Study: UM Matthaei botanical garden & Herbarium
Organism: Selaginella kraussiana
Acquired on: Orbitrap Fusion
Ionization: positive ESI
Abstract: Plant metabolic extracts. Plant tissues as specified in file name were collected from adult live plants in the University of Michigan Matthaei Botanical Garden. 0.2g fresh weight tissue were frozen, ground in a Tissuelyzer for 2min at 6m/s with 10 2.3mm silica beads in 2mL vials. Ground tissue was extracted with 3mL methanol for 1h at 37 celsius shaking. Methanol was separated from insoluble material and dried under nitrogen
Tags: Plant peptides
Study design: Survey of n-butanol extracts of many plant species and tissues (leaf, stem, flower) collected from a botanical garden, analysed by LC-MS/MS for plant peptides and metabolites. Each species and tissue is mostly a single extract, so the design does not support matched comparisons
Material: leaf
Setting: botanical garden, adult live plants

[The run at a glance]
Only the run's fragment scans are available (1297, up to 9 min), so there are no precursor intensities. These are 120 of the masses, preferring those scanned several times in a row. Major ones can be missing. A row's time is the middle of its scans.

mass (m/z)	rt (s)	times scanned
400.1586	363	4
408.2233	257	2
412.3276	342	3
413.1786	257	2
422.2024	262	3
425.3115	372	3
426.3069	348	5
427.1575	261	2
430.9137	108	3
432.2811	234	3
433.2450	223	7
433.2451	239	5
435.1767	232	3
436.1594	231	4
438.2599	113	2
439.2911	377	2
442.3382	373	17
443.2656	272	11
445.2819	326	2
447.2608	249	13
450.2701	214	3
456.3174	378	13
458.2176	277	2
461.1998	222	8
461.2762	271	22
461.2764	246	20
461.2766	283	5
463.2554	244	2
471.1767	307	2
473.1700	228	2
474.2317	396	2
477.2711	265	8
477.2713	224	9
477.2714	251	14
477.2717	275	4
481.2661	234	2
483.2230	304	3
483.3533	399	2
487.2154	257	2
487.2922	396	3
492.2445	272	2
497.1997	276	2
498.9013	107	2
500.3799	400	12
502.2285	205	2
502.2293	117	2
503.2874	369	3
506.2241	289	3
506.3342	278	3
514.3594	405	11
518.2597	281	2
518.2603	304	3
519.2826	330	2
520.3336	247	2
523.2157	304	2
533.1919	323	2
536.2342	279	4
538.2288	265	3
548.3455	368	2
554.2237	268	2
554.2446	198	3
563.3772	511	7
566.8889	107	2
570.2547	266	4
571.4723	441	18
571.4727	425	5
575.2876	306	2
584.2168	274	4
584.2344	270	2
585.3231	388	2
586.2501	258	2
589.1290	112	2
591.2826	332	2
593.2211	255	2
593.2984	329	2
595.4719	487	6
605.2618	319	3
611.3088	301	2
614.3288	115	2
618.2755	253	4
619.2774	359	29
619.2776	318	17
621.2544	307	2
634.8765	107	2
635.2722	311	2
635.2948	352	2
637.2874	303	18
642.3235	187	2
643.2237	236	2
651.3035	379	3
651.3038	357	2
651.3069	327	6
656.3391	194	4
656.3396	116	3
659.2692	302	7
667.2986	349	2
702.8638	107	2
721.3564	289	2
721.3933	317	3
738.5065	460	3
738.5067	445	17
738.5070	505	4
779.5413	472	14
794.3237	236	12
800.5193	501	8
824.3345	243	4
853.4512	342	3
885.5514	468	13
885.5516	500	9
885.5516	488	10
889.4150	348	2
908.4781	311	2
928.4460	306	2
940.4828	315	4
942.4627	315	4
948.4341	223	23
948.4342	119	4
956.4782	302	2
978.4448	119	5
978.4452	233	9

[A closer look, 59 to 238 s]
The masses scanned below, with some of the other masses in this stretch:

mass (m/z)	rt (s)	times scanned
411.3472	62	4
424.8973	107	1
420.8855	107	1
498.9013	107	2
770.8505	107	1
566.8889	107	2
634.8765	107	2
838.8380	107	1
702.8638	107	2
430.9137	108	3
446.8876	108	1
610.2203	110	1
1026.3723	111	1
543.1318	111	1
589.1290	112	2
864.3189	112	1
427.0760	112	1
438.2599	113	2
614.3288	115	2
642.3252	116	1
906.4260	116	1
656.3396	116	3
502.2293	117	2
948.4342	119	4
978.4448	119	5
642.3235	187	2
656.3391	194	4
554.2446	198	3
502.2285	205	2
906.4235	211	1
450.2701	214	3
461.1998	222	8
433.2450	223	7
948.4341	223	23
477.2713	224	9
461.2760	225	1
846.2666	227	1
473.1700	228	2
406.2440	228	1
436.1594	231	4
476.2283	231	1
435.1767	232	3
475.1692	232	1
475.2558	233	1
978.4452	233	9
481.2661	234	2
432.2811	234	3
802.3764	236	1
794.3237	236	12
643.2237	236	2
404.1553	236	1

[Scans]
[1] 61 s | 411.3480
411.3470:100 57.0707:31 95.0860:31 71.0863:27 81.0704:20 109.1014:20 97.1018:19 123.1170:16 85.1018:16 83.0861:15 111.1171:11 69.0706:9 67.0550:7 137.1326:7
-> Ion formula probably C25H47O4+.
Fragment ions:
57.0707 C4H9+
67.0550 C5H7+
69.0706 C5H9+
71.0863 C5H11+
81.0704 C6H9+
83.0861 C6H11+
85.1018 C6H13+
95.0860 C7H11+
97.1018 C7H13+
109.1014 C8H13+
111.1171 C8H15+
123.1170 C9H15+
137.1326 C10H17+
411.3470 C25H47O4+ precursor

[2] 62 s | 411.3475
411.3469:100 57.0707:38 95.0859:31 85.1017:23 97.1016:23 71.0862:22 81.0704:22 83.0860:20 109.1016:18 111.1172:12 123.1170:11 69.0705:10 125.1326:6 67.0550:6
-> Ion formula probably C25H47O4+.
Fragment ions:
57.0707 C4H9+
67.0550 C5H7+
69.0705 C5H9+
71.0862 C5H11+
81.0704 C6H9+
83.0860 C6H11+
85.1017 C6H13+
95.0859 C7H11+
97.1016 C7H13+
109.1016 C8H13+
111.1172 C8H15+
123.1170 C9H15+
125.1326 C9H17+
411.3469 C25H47O4+ precursor

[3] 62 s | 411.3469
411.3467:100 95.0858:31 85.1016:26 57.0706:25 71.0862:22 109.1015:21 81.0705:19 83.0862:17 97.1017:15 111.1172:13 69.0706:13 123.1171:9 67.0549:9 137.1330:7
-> Ion formula probably C25H47O4+.
Fragment ions:
57.0706 C4H9+
67.0549 C5H7+
69.0706 C5H9+
71.0862 C5H11+
81.0705 C6H9+
83.0862 C6H11+
85.1016 C6H13+
95.0858 C7H11+
97.1017 C7H13+
109.1015 C8H13+
111.1172 C8H15+
123.1171 C9H15+
137.1330 C10H17+
411.3467 C25H47O4+ precursor

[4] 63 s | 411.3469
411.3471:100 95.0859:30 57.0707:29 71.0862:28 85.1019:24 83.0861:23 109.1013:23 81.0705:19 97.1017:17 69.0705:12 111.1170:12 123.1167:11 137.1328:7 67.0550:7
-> Ion formula probably C25H47O4+.
Fragment ions:
57.0707 C4H9+
67.0550 C5H7+
69.0705 C5H9+
71.0862 C5H11+
81.0705 C6H9+
83.0861 C6H11+
85.1019 C6H13+
95.0859 C7H11+
97.1017 C7H13+
109.1013 C8H13+
111.1170 C8H15+
123.1167 C9H15+
137.1328 C10H17+
411.3471 C25H47O4+ precursor

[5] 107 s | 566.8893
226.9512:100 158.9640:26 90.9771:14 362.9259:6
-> Likely salt cluster ion.

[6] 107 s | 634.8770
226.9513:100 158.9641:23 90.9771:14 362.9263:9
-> Likely salt cluster ion.

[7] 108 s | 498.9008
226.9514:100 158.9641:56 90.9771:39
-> Likely salt cluster ion.

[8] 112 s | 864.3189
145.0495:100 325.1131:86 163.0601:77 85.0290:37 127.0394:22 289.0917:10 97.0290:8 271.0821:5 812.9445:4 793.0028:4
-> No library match. No formula scored well. Fragments with one fitting formula: 127.0394 C6H7O3+, 97.0290 C5H5O2+, 85.0290 C4H5O2+.

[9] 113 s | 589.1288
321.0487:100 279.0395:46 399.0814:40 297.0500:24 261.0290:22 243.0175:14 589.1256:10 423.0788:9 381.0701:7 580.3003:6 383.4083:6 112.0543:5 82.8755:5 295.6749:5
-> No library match. Ranked ion formulas (unconfirmed): C26H25N2O14+ 0.15.

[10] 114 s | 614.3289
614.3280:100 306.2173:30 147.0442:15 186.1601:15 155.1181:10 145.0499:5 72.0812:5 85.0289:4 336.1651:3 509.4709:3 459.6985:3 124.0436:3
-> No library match. Ranked ion formulas (unconfirmed): C29H48N3O11+ 0.10. Fragments with one fitting formula: 155.1181 C8H15N2O+, 85.0289 C4H5O2+, 72.0812 C4H10N+.

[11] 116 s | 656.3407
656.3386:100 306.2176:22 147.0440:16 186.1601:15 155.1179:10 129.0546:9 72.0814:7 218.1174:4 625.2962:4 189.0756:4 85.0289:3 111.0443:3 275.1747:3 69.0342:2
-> Ion formula probably C31H50N3O12+.
Fragment ions:
69.0342 C4H5O+
72.0814 C4H10N+
85.0289 C4H5O2+
111.0443 C6H7O2+
129.0546 C6H9O3+
147.0440 C9H7O2+
155.1179 C8H15N2O+
186.1601 C9H20N3O+
189.0756 C8H13O5+
218.1174 C13H16NO2+
275.1747 C16H23N2O2+
306.2176 C17H28N3O2+
625.2962 C30H45N2O12+
656.3386 C31H50N3O12+ precursor

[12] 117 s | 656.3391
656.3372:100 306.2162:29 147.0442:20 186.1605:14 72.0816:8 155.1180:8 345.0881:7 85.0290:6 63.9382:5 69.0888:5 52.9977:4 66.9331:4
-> Ion formula probably C31H50N3O12+.
Fragment ions:
72.0816 C4H10N+
85.0290 C4H5O2+
147.0442 C9H7O2+
155.1180 C8H15N2O+
186.1605 C9H20N3O+
345.0881 C20H13N2O4+
656.3372 C31H50N3O12+ precursor

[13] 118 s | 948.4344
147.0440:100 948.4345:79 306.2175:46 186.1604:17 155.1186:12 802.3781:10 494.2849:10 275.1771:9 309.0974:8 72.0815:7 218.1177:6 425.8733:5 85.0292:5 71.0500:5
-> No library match. No formula scored well. Neutral losses: C6H10O4 to 802.3781. Fragments with one fitting formula: 155.1186 C8H15N2O+, 85.0292 C4H5O2+, 72.0815 C4H10N+, 71.0500 C4H7O+.

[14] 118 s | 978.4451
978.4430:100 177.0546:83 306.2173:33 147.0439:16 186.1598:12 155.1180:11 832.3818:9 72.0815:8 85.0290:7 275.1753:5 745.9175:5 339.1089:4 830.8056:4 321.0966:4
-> Ion formula probably C47H68N3O19+.
Fragment ions:
72.0815 C4H10N+
85.0290 C4H5O2+
147.0439 C9H7O2+
155.1180 C8H15N2O+
177.0546 C10H9O3+
186.1598 C9H20N3O+
275.1753 C16H23N2O2+
306.2173 C17H28N3O2+
321.0966 C16H17O7+
339.1089 C16H19O8+
978.4430 C47H68N3O19+ precursor

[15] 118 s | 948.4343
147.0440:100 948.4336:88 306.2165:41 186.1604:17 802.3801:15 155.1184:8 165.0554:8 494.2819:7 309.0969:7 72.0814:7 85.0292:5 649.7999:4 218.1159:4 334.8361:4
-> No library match. No formula scored well. Neutral losses: C6H10O4 to 802.3801. Fragments with one fitting formula: 155.1184 C8H15N2O+, 72.0814 C4H10N+.

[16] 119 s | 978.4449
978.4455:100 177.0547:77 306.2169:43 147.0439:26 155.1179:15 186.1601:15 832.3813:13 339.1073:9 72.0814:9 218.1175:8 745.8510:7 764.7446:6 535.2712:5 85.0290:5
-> Ion formula probably C47H68N3O19+.
Fragment ions:
72.0814 C4H10N+
85.0290 C4H5O2+
147.0439 C9H7O2+
155.1179 C8H15N2O+
177.0547 C10H9O3+
186.1601 C9H20N3O+
218.1175 C13H16NO2+
306.2169 C17H28N3O2+
339.1073 C16H19O8+
978.4455 C47H68N3O19+ precursor

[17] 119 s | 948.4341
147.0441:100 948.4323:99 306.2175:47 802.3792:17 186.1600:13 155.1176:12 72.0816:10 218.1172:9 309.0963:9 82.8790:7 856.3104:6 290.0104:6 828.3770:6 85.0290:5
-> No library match. No formula scored well. Neutral losses: C6H10O4 to 802.3792. Fragments with one fitting formula: 85.0290 C4H5O2+, 72.0816 C4H10N+.

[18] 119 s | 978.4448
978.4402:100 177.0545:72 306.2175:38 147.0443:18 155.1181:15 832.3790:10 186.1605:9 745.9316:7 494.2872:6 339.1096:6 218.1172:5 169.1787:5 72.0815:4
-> Ion formula probably C47H68N3O19+.
Fragment ions:
72.0815 C4H10N+
147.0443 C9H7O2+
155.1181 C8H15N2O+
177.0545 C10H9O3+
186.1605 C9H20N3O+
218.1172 C13H16NO2+
306.2175 C17H28N3O2+
339.1096 C16H19O8+
978.4402 C47H68N3O19+ precursor

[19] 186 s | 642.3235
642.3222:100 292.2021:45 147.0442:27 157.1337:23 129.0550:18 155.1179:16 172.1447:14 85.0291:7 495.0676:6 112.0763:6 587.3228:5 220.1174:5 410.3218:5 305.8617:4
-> Ion formula probably C30H48N3O12+.
Fragment ions:
85.0291 C4H5O2+
112.0763 C6H10NO+
129.0550 C6H9O3+
147.0442 C9H7O2+
155.1179 C8H15N2O+
157.1337 C8H17N2O+
172.1447 C8H18N3O+
220.1174 C9H18NO5+
292.2021 C16H26N3O2+
642.3222 C30H48N3O12+ precursor

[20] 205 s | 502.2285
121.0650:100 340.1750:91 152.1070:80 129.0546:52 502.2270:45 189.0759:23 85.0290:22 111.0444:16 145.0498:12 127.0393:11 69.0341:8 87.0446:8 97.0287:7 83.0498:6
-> Ion C23H36NO11+, likely [M+H]+ of C23H35NO11; structure open. Class: Organooxygen compounds.
Fragment ions:
69.0341 C4H5O+
83.0498 C5H7O+
85.0290 C4H5O2+
87.0446 C4H7O2+
97.0287 C5H5O2+
111.0444 C6H7O2+
121.0650 C8H9O+
127.0393 C6H7O3+
129.0546 C6H9O3+
145.0498 C6H9O4+
152.1070 C9H14NO+
189.0759 C8H13O5+
340.1750 C17H26NO6+
502.2270 C23H36NO11+ precursor

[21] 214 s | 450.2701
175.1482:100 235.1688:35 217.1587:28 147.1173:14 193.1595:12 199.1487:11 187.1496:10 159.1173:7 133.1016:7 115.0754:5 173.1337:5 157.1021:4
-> Ion C21H40NO9+, likely [M+NH4]+ of C21H36O9; structure open.
Fragment ions:
115.0754 C6H11O2+
133.1016 C10H13+
147.1173 C11H15+
157.1021 C12H13+
159.1173 C12H15+
175.1482 C13H19+
193.1595 C13H21O+
199.1487 C15H19+
217.1587 C15H21O+
235.1688 C15H23O2+

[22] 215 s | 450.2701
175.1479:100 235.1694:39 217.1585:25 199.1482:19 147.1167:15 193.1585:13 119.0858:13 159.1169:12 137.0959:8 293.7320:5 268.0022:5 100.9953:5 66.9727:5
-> Ion C21H40NO9+, likely [M+NH4]+ of C21H36O9; structure open.
Fragment ions:
119.0858 C9H11+
137.0959 C9H13O+
147.1167 C11H15+
159.1169 C12H15+
175.1479 C13H19+
193.1585 C13H21O+
199.1482 C15H19+
217.1585 C15H21O+
235.1694 C15H23O2+

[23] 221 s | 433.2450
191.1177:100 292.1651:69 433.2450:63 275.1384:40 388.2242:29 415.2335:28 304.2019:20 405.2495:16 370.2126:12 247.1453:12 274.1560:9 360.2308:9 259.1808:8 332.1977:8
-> Ion C22H33N4O5+, likely [M+H]+ of C22H32N4O5; structure open. Class: Polypeptides.
Fragment ions:
191.1177 C11H15N2O+
247.1453 C14H19N2O2+
259.1808 C16H23N2O+
274.1560 C15H20N3O2+
275.1384 C15H19N2O3+
292.1651 C15H22N3O3+
304.2019 C17H26N3O2+
332.1977 C18H26N3O3+
370.2126 C21H28N3O3+
388.2242 C21H30N3O4+
405.2495 C21H33N4O4+
415.2335 C22H31N4O4+
433.2450 C22H33N4O5+ precursor
Chance of each structure for C22H32N4O5 [M+H]+:
CCC(C)C1NC(=O)C(N)Cc2cc(ccc2OC)C=CNC(=O)C(C(C)O)NC1=O (in silico) 0.12
other 0.88

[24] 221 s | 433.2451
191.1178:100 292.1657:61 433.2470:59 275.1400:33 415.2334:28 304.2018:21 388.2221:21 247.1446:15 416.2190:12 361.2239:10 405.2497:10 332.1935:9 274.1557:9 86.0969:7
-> Ion C22H33N4O5+, likely [M+H]+ of C22H32N4O5; structure open. Class: Polypeptides.
Fragment ions:
86.0969 C5H12N+
191.1178 C11H15N2O+
247.1446 C14H19N2O2+
274.1557 C15H20N3O2+
275.1400 C15H19N2O3+
292.1657 C15H22N3O3+
304.2018 C17H26N3O2+
361.2239 C19H29N4O3+
388.2221 C21H30N3O4+
405.2497 C21H33N4O4+
415.2334 C22H31N4O4+
416.2190 C22H30N3O5+
433.2470 C22H33N4O5+ precursor
Chance of each structure for C22H32N4O5 [M+H]+:
CCC(C)C1NC(=O)C(N)Cc2cc(ccc2OC)C=CNC(=O)C(C(C)O)NC1=O (in silico) 0.12
other 0.88

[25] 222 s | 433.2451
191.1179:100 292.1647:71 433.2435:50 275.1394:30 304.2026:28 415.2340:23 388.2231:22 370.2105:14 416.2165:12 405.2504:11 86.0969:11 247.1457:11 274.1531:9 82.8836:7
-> Ion C22H33N4O5+, likely [M+H]+ of C22H32N4O5; structure open. Class: Polypeptides.
Fragment ions:
86.0969 C5H12N+
191.1179 C11H15N2O+
247.1457 C14H19N2O2+
275.1394 C15H19N2O3+
292.1647 C15H22N3O3+
304.2026 C17H26N3O2+
388.2231 C21H30N3O4+
405.2504 C21H33N4O4+
415.2340 C22H31N4O4+
416.2165 C22H30N3O5+
433.2435 C22H33N4O5+ precursor
Chance of each structure for C22H32N4O5 [M+H]+:
CCC(C)C1NC(=O)C(N)Cc2cc(ccc2OC)C=CNC(=O)C(C(C)O)NC1=O (in silico) 0.12
other 0.88

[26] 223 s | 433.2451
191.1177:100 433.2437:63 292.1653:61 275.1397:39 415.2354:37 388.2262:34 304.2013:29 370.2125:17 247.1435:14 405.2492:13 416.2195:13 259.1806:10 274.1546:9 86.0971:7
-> Ion C22H33N4O5+, likely [M+H]+ of C22H32N4O5; structure open. Class: Polypeptides.
Fragment ions:
86.0971 C5H12N+
191.1177 C11H15N2O+
247.1435 C14H19N2O2+
259.1806 C16H23N2O+
274.1546 C15H20N3O2+
275.1397 C15H19N2O3+
292.1653 C15H22N3O3+
304.2013 C17H26N3O2+
370.2125 C21H28N3O3+
405.2492 C21H33N4O4+
415.2354 C22H31N4O4+
416.2195 C22H30N3O5+
433.2437 C22H33N4O5+ precursor
Chance of each structure for C22H32N4O5 [M+H]+:
CCC(C)C1NC(=O)C(N)Cc2cc(ccc2OC)C=CNC(=O)C(C(C)O)NC1=O (in silico) 0.12
other 0.88

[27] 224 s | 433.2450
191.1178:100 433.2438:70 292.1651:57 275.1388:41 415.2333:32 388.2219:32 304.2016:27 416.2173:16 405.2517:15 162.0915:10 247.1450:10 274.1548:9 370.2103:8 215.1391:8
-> Ion C22H33N4O5+, likely [M+H]+ of C22H32N4O5; structure open. Class: Polypeptides.
Fragment ions:
162.0915 C10H12NO+
191.1178 C11H15N2O+
215.1391 C10H19N2O3+
247.1450 C14H19N2O2+
274.1548 C15H20N3O2+
275.1388 C15H19N2O3+
292.1651 C15H22N3O3+
304.2016 C17H26N3O2+
388.2219 C21H30N3O4+
405.2517 C21H33N4O4+
415.2333 C22H31N4O4+
416.2173 C22H30N3O5+
433.2438 C22H33N4O5+ precursor
Chance of each structure for C22H32N4O5 [M+H]+:
CCC(C)C1NC(=O)C(N)Cc2cc(ccc2OC)C=CNC(=O)C(C(C)O)NC1=O (in silico) 0.12
other 0.88

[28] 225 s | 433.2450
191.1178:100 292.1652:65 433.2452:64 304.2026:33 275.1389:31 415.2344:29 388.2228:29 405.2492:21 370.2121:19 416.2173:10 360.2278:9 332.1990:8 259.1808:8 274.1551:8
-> Ion C22H33N4O5+, likely [M+H]+ of C22H32N4O5; structure open. Class: Polypeptides.
Fragment ions:
191.1178 C11H15N2O+
259.1808 C16H23N2O+
274.1551 C15H20N3O2+
275.1389 C15H19N2O3+
292.1652 C15H22N3O3+
304.2026 C17H26N3O2+
360.2278 C20H30N3O3+
370.2121 C21H28N3O3+
388.2228 C21H30N3O4+
405.2492 C21H33N4O4+
415.2344 C22H31N4O4+
416.2173 C22H30N3O5+
433.2452 C22H33N4O5+ precursor
Chance of each structure for C22H32N4O5 [M+H]+:
CCC(C)C1NC(=O)C(N)Cc2cc(ccc2OC)C=CNC(=O)C(C(C)O)NC1=O (in silico) 0.12
other 0.88

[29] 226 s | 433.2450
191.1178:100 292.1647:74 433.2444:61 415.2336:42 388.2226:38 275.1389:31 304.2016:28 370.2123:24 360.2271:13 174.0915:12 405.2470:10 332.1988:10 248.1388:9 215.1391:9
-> Ion C22H33N4O5+, likely [M+H]+ of C22H32N4O5; structure open. Class: Polypeptides.
Fragment ions:
174.0915 C11H12NO+
191.1178 C11H15N2O+
215.1391 C10H19N2O3+
248.1388 C13H18N3O2+
275.1389 C15H19N2O3+
292.1647 C15H22N3O3+
304.2016 C17H26N3O2+
360.2271 C20H30N3O3+
370.2123 C21H28N3O3+
388.2226 C21H30N3O4+
415.2336 C22H31N4O4+
433.2444 C22H33N4O5+ precursor
Chance of each structure for C22H32N4O5 [M+H]+:
CCC(C)C1NC(=O)C(N)Cc2cc(ccc2OC)C=CNC(=O)C(C(C)O)NC1=O (in silico) 0.12
other 0.88

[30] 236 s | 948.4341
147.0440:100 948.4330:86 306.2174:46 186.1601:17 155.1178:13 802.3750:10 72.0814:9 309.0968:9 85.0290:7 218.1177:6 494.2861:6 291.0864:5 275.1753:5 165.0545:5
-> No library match. No formula scored well. Fragments with one fitting formula: 85.0290 C4H5O2+, 72.0814 C4H10N+.

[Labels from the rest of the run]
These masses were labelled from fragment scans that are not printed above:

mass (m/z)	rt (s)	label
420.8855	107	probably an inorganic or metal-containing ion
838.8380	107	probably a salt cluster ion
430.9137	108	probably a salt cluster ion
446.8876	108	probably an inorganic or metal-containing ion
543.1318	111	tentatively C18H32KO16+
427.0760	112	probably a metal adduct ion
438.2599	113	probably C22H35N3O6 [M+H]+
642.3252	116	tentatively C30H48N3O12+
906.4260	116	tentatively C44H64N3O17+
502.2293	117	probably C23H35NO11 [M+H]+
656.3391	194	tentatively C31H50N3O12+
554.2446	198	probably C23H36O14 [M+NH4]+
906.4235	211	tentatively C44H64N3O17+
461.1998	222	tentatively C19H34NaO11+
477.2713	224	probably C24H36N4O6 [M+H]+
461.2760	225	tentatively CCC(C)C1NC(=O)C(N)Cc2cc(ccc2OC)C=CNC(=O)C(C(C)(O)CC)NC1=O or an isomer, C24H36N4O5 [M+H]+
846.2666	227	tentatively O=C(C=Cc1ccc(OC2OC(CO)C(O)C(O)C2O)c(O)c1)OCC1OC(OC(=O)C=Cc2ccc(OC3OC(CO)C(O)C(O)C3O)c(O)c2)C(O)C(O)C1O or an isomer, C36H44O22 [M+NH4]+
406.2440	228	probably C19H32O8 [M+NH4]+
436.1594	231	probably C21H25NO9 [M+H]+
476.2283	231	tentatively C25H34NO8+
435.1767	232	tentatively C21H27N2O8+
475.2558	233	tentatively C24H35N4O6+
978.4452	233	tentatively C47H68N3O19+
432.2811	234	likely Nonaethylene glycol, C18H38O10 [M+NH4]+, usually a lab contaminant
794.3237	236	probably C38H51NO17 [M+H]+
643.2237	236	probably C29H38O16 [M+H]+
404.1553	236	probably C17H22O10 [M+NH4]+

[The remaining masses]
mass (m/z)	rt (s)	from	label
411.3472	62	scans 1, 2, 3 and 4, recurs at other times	tentatively C25H47O4+ (perhaps background, or a peak's tail)
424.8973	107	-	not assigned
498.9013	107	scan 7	probably a salt cluster ion
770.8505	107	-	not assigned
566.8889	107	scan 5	probably a salt cluster ion
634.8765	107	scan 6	probably a salt cluster ion
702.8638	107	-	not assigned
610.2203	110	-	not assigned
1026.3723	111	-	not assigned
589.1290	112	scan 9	not assigned
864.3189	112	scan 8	not assigned
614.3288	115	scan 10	not assigned
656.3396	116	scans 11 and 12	tentatively C31H50N3O12+
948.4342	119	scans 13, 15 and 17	not assigned
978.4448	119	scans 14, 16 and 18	tentatively C47H68N3O19+
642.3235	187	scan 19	tentatively C30H48N3O12+
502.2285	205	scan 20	probably C23H35NO11 [M+H]+
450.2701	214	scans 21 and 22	probably C21H36O9 [M+NH4]+
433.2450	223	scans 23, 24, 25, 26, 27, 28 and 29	probably C22H32N4O5 [M+H]+
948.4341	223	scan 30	not assigned
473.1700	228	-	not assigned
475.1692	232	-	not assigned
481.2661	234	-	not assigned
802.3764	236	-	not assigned